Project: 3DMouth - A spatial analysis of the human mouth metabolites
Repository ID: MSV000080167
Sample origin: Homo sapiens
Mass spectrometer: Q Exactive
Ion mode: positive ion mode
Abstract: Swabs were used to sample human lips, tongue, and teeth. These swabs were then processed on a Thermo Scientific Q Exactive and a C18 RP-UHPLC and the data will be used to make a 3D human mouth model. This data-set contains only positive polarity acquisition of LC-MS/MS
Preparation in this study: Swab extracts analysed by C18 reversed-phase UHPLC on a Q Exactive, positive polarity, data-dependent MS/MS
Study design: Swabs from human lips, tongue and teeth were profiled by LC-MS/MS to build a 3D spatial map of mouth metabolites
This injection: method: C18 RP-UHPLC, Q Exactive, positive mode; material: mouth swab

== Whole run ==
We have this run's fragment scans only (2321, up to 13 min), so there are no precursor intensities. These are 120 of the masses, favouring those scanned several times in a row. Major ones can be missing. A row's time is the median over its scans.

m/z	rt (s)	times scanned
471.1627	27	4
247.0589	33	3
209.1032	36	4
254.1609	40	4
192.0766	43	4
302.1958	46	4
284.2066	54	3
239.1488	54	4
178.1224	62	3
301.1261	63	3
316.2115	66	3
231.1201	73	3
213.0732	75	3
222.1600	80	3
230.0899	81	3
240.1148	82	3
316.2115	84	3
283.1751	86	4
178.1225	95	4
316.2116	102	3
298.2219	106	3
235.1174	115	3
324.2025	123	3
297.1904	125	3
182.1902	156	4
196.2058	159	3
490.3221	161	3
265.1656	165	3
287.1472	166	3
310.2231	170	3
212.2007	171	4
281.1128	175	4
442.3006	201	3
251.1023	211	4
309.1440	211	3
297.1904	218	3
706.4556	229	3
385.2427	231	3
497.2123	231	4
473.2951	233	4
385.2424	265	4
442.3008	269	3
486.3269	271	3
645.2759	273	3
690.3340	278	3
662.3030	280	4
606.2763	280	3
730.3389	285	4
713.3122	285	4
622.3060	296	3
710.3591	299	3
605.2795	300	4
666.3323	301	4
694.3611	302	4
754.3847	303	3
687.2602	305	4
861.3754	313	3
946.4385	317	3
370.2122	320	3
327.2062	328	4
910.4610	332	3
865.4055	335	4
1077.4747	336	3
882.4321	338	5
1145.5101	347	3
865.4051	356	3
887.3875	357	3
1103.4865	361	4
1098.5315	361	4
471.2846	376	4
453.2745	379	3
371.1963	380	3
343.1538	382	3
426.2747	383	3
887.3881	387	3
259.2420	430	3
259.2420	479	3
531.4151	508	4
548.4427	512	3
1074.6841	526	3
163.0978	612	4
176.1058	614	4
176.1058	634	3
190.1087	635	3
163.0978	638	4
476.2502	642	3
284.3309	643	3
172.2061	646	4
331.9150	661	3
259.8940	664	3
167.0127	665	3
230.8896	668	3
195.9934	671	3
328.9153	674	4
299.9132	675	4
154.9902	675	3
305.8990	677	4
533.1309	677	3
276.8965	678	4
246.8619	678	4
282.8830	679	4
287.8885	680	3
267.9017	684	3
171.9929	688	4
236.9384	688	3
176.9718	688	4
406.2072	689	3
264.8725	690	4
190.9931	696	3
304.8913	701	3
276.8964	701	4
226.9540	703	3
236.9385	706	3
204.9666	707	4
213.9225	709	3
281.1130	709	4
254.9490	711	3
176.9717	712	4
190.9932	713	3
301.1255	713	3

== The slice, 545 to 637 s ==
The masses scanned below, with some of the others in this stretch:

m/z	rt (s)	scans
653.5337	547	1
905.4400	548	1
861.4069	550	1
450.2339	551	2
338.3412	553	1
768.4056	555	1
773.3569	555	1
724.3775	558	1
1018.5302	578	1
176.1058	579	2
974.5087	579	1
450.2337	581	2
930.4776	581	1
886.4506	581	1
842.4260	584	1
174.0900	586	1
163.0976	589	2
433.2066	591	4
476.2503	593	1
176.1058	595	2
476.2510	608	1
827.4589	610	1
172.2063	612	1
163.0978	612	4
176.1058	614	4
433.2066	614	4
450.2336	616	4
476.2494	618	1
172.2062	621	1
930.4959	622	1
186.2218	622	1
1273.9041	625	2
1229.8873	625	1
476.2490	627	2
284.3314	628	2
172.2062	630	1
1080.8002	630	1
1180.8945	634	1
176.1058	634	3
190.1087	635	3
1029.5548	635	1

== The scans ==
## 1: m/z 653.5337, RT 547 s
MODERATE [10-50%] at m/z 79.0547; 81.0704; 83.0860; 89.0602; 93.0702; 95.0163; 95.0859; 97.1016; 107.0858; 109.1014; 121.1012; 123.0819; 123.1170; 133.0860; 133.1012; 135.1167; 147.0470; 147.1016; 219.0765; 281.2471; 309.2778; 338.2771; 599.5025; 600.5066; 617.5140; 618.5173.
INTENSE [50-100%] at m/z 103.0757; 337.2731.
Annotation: Mass differences fit 2 H2O to 617.5140, 3 H2O to 599.5025. Fragments with one fitting formula: 135.1167 C10H15+, 123.1170 C9H15+, 121.1012 C9H13+, 109.1014 C8H13+, 107.0858 C8H11+, 97.1016 C7H13+, 95.0859 C7H11+, 93.0702 C7H9+, 89.0602 C4H9O2+, 83.0860 C6H11+, 81.0704 C6H9+, 79.0547 C6H7+. Often a marker: 89.0602 (polyethylene glycol unit); isomers are possible. No formula scored well. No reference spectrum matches.

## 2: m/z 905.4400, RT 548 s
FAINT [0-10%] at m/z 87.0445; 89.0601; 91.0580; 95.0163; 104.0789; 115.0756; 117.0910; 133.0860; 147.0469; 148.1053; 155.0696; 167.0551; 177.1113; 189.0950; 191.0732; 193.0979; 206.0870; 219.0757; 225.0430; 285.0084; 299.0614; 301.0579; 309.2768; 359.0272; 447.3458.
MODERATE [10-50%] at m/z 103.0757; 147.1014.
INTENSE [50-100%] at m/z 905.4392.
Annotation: Fragments with one fitting formula: 89.0601 C4H9O2+, 87.0445 C4H7O2+. No formula scored well. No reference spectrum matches.

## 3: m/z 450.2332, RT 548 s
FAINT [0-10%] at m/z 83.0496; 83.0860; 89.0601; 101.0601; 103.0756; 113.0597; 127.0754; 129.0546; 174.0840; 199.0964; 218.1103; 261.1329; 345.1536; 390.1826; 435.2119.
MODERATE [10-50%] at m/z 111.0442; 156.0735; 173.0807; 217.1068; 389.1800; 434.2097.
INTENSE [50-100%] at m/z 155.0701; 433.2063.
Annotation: Likely 1,4,7,14,17,20-hexaoxacyclohexacosane-8,13,21,26-tetrone, O=C1CCCCC(=O)OCCOCCOC(=O)CCCCC(=O)OCCOCCO1 (C20H32O10, [M+NH4]+). (p = 0.74). Class: Carboxylic acids and derivatives.
Fragment ions:
- 83.0496 C5H7O+
- 111.0442 C6H7O2+
- 173.0807 C8H13O4+
- 217.1068 C10H17O5+
- 389.1800 C18H29O9+ loss of C2H7NO
- 433.2063 C20H33O10+ loss of NH3
Ranked candidates for C20H32O10 [M+NH4]+:
- 1,4,7,14,17,20-hexaoxacyclohexacosane-8,13,21,26-tetrone, O=C1CCCCC(=O)OCCOCCOC(=O)CCCCC(=O)OCCOCCO1 (74%)
- something else (26%)

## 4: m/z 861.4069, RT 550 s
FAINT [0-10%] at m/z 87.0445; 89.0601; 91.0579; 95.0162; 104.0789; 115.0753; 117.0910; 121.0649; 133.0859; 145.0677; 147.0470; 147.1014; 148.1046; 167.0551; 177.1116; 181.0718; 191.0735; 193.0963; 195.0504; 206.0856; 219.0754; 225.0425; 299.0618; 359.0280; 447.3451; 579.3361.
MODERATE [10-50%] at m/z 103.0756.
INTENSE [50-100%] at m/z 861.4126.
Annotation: Fragments with one fitting formula: 89.0601 C4H9O2+, 87.0445 C4H7O2+. Often a marker: 89.0601 (polyethylene glycol unit); isomers are possible. No formula scored well. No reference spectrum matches.

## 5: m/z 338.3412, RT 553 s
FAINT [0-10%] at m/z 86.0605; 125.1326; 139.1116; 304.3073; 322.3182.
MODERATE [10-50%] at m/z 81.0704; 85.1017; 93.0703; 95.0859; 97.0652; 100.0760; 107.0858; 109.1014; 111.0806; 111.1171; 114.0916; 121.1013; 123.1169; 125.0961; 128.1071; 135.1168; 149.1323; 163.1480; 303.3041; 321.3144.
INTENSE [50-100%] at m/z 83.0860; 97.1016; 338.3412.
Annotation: C22H44NO+; most likely C22H43NO as [M+H]+. No structure assigned. (p = 0.98). Class: Fatty Acyls.
Fragment ions:
- 81.0704 C6H9+
- 83.0860 C6H11+
- 85.1017 C6H13+
- 86.0605 C4H8NO+
- 93.0703 C7H9+
- 95.0859 C7H11+
- 97.0652 C6H9O+
- 97.1016 C7H13+
- 100.0760 C5H10NO+
- 107.0858 C8H11+
- 109.1014 C8H13+
- 111.0806 C7H11O+
- 111.1171 C8H15+
- 114.0916 C6H12NO+
- 121.1013 C9H13+
- 123.1169 C9H15+
- 125.0961 C8H13O+
- 125.1326 C9H17+
- 128.1071 C7H14NO+
- 135.1168 C10H15+
- 139.1116 C9H15O+ loss of C13H29N
- 149.1323 C11H17+
- 163.1480 C12H19+
- 303.3041 C22H39+ loss of H2O + NH3
- 321.3144 C22H41O+ loss of NH3
- 338.3412 C22H44NO+ (precursor)

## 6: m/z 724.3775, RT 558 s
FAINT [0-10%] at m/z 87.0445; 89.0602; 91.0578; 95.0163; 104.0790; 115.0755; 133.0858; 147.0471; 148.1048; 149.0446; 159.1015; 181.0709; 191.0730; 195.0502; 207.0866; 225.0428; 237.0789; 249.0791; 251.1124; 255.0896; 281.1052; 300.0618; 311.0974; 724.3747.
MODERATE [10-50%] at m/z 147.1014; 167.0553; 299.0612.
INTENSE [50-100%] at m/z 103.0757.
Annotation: Formula candidates: C30H62NO16S+ 0.31; C33H58NO16+ 0.20. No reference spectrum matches.

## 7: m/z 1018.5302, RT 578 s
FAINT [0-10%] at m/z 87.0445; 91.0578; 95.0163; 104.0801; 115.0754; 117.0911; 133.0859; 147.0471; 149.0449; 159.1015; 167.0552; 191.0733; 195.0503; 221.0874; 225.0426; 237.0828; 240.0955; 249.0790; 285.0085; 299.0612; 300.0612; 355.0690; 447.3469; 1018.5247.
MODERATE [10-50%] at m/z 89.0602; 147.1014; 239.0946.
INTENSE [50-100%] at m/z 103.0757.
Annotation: Fragments with one fitting formula: 89.0602 C4H9O2+, 87.0445 C4H7O2+. No formula scored well. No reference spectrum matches.

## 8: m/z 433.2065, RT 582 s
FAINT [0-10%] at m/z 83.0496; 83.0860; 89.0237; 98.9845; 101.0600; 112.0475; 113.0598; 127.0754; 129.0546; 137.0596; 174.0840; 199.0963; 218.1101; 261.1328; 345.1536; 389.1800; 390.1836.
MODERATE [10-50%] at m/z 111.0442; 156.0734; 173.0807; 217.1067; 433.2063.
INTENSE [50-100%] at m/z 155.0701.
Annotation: Tentatively 1,4,7,14,17,20-hexaoxacyclohexacosane-8,13,21,26-tetrone, O=C1CCCCC(=O)OCCOCCOC(=O)CCCCC(=O)OCCOCCO1 (C20H32O10, [M+H]+). (p = 0.67). Class: Carboxylic acids and derivatives.
Fragment ions:
- 83.0496 C5H7O+
- 111.0442 C6H7O2+
- 127.0754 C7H11O2+
- 129.0546 C6H9O3+
- 173.0807 C8H13O4+
- 217.1067 C10H17O5+
- 389.1800 C18H29O9+ loss of C2H4O
- 433.2063 C20H33O10+ (precursor)
Ranked candidates for C20H32O10 [M+H]+:
- 1,4,7,14,17,20-hexaoxacyclohexacosane-8,13,21,26-tetrone, O=C1CCCCC(=O)OCCOCCOC(=O)CCCCC(=O)OCCOCCO1 (67%)
- something else (33%)

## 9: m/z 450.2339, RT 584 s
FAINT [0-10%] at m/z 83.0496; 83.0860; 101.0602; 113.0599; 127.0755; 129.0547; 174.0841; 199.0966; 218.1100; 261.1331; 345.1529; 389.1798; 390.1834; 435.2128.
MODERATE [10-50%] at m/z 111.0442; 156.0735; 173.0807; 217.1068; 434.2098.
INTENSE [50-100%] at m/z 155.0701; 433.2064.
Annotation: Likely 1,4,7,14,17,20-hexaoxacyclohexacosane-8,13,21,26-tetrone, O=C1CCCCC(=O)OCCOCCOC(=O)CCCCC(=O)OCCOCCO1 (C20H32O10, [M+NH4]+). (p = 0.74). Class: Carboxylic acids and derivatives.
Fragment ions:
- 83.0496 C5H7O+
- 111.0442 C6H7O2+
- 173.0807 C8H13O4+
- 217.1068 C10H17O5+
- 389.1798 C18H29O9+ loss of C2H7NO
- 433.2064 C20H33O10+ loss of NH3
Ranked candidates for C20H32O10 [M+NH4]+:
- 1,4,7,14,17,20-hexaoxacyclohexacosane-8,13,21,26-tetrone, O=C1CCCCC(=O)OCCOCCOC(=O)CCCCC(=O)OCCOCCO1 (74%)
- something else (26%)

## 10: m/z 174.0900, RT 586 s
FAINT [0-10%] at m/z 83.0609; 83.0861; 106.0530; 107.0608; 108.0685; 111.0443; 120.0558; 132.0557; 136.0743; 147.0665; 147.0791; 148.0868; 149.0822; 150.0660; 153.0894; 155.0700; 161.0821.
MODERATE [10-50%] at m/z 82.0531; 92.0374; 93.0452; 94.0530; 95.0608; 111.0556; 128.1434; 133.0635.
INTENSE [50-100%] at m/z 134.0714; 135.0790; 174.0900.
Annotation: No formula scored well. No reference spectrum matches.

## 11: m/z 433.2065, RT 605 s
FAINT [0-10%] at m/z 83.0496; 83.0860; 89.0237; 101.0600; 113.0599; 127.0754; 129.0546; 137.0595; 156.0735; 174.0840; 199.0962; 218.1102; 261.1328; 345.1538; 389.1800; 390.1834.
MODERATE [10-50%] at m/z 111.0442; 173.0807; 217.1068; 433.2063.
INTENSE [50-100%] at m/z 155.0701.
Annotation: Tentatively 1,4,7,14,17,20-hexaoxacyclohexacosane-8,13,21,26-tetrone, O=C1CCCCC(=O)OCCOCCOC(=O)CCCCC(=O)OCCOCCO1 (C20H32O10, [M+H]+). (p = 0.67). Class: Carboxylic acids and derivatives.
Fragment ions:
- 83.0496 C5H7O+
- 111.0442 C6H7O2+
- 127.0754 C7H11O2+
- 129.0546 C6H9O3+
- 173.0807 C8H13O4+
- 217.1068 C10H17O5+
- 389.1800 C18H29O9+ loss of C2H4O
- 433.2063 C20H33O10+ (precursor)
Ranked candidates for C20H32O10 [M+H]+:
- 1,4,7,14,17,20-hexaoxacyclohexacosane-8,13,21,26-tetrone, O=C1CCCCC(=O)OCCOCCOC(=O)CCCCC(=O)OCCOCCO1 (67%)
- something else (33%)

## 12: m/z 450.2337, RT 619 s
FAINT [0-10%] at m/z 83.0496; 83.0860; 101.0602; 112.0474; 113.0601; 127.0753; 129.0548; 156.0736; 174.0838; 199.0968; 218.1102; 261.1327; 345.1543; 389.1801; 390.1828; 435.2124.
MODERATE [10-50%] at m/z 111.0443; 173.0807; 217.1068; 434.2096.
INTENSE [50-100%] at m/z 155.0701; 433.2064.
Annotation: Likely 1,4,7,14,17,20-hexaoxacyclohexacosane-8,13,21,26-tetrone, O=C1CCCCC(=O)OCCOCCOC(=O)CCCCC(=O)OCCOCCO1 (C20H32O10, [M+NH4]+). (p = 0.74). Class: Carboxylic acids and derivatives.
Fragment ions:
- 83.0496 C5H7O+
- 111.0443 C6H7O2+
- 173.0807 C8H13O4+
- 217.1068 C10H17O5+
- 389.1801 C18H29O9+ loss of C2H7NO
- 433.2064 C20H33O10+ loss of NH3
Ranked candidates for C20H32O10 [M+NH4]+:
- 1,4,7,14,17,20-hexaoxacyclohexacosane-8,13,21,26-tetrone, O=C1CCCCC(=O)OCCOCCOC(=O)CCCCC(=O)OCCOCCO1 (74%)
- something else (26%)

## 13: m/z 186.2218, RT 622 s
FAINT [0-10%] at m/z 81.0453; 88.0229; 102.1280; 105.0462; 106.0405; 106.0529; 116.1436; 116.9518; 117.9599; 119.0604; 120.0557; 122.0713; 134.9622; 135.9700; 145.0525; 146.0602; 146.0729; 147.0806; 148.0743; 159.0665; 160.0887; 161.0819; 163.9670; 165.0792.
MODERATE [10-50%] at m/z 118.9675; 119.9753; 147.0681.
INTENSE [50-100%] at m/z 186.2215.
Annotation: Best ion formula, uncertain: C12H28N+.

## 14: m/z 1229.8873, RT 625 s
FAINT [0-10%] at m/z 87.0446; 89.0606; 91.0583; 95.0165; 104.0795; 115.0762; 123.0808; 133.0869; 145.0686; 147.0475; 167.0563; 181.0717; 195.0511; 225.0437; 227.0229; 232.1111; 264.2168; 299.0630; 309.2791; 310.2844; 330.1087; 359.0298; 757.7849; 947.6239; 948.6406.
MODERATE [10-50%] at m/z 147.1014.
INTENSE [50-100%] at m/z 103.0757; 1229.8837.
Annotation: Fragments with one fitting formula: 89.0606 C4H9O2+. No formula scored well. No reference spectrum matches.

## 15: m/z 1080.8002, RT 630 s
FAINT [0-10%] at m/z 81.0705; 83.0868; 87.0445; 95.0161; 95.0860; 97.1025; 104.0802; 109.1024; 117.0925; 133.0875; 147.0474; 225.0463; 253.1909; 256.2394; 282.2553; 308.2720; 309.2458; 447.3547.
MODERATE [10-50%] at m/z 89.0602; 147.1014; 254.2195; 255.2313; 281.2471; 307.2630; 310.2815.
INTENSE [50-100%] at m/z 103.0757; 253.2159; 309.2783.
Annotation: Fragments with one fitting formula: 95.0860 C7H11+, 89.0602 C4H9O2+, 87.0445 C4H7O2+, 83.0868 C6H11+, 81.0705 C6H9+. No formula scored well. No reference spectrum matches.

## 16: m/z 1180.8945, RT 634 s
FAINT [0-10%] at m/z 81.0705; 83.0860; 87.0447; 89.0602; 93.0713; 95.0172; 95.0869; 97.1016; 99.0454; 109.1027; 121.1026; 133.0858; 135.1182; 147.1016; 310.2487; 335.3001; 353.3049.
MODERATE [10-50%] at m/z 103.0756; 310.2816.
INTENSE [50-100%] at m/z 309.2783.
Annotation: Best ion formula, uncertain: C64H126NO17+. (p = 0.57).
Fragment ions:
- 83.0860 C6H11+
- 103.0756 C5H11O2+
- 309.2783 C20H37O2+
Ranked candidates for C64H122O17 [M+NH4]+:
- CCCCCCCCC=CCCCCCCCC(=O)OCCOCCOCCOCCOCCOCCOCCOCCOCCOCCOCCOCCOCCOCCOC(=O)CCCCCCCC=CCCCCCCCC (in silico) (17%)
- something else (83%)

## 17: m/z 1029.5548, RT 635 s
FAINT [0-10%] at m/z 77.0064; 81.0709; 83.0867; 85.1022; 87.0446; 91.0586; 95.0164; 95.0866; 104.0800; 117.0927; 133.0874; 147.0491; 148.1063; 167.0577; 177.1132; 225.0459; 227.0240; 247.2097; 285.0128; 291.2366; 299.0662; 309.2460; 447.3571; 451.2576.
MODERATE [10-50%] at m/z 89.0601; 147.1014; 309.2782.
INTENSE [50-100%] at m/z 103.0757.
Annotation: Fragments with one fitting formula: 89.0601 C4H9O2+, 87.0446 C4H7O2+. No formula scored well. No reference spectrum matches.

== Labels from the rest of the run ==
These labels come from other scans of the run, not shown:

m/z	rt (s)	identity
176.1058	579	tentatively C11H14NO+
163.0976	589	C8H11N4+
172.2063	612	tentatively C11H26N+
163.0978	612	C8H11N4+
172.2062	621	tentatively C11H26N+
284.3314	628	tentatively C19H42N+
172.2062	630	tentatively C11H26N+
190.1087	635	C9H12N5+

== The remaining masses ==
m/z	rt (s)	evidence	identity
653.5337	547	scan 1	unknown
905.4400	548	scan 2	unknown
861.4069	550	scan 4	unknown
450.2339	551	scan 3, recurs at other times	likely 1,4,7,14,17,20-hexaoxacyclohexacosane-8,13,21,26-tetrone, C20H32O10 [M+NH4]+, usually a lab contaminant (perhaps background, or a peak's tail)
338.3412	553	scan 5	probably C22H43NO [M+H]+
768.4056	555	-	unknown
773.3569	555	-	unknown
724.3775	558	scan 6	unknown
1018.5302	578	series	probably a PEG-type polymer or detergent, one of a series with steps of C2H4O
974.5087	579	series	probably a PEG-type polymer or detergent, one of a series with steps of C2H4O
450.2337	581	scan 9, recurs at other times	likely 1,4,7,14,17,20-hexaoxacyclohexacosane-8,13,21,26-tetrone, C20H32O10 [M+NH4]+, usually a lab contaminant (perhaps background, or a peak's tail)
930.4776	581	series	probably a PEG-type polymer or detergent, one of a series with steps of C2H4O
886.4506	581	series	probably a PEG-type polymer or detergent, one of a series with steps of C2H4O
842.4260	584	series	probably a PEG-type polymer or detergent, one of a series with steps of C2H4O
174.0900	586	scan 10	unknown
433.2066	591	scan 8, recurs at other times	tentatively 1,4,7,14,17,20-hexaoxacyclohexacosane-8,13,21,26-tetrone, C20H32O10 [M+H]+, usually a lab contaminant (perhaps background, or a peak's tail)
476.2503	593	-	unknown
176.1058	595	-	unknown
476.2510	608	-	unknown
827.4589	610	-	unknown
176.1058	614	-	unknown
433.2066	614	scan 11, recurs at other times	tentatively 1,4,7,14,17,20-hexaoxacyclohexacosane-8,13,21,26-tetrone, C20H32O10 [M+H]+, usually a lab contaminant (perhaps background, or a peak's tail)
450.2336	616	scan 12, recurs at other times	likely 1,4,7,14,17,20-hexaoxacyclohexacosane-8,13,21,26-tetrone, C20H32O10 [M+NH4]+, usually a lab contaminant (perhaps background, or a peak's tail)
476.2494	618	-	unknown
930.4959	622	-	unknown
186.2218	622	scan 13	tentatively C12H28N+
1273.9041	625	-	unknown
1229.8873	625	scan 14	unknown
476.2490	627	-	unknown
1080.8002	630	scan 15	unknown
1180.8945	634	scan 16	tentatively C64H126NO17+
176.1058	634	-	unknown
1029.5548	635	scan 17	unknown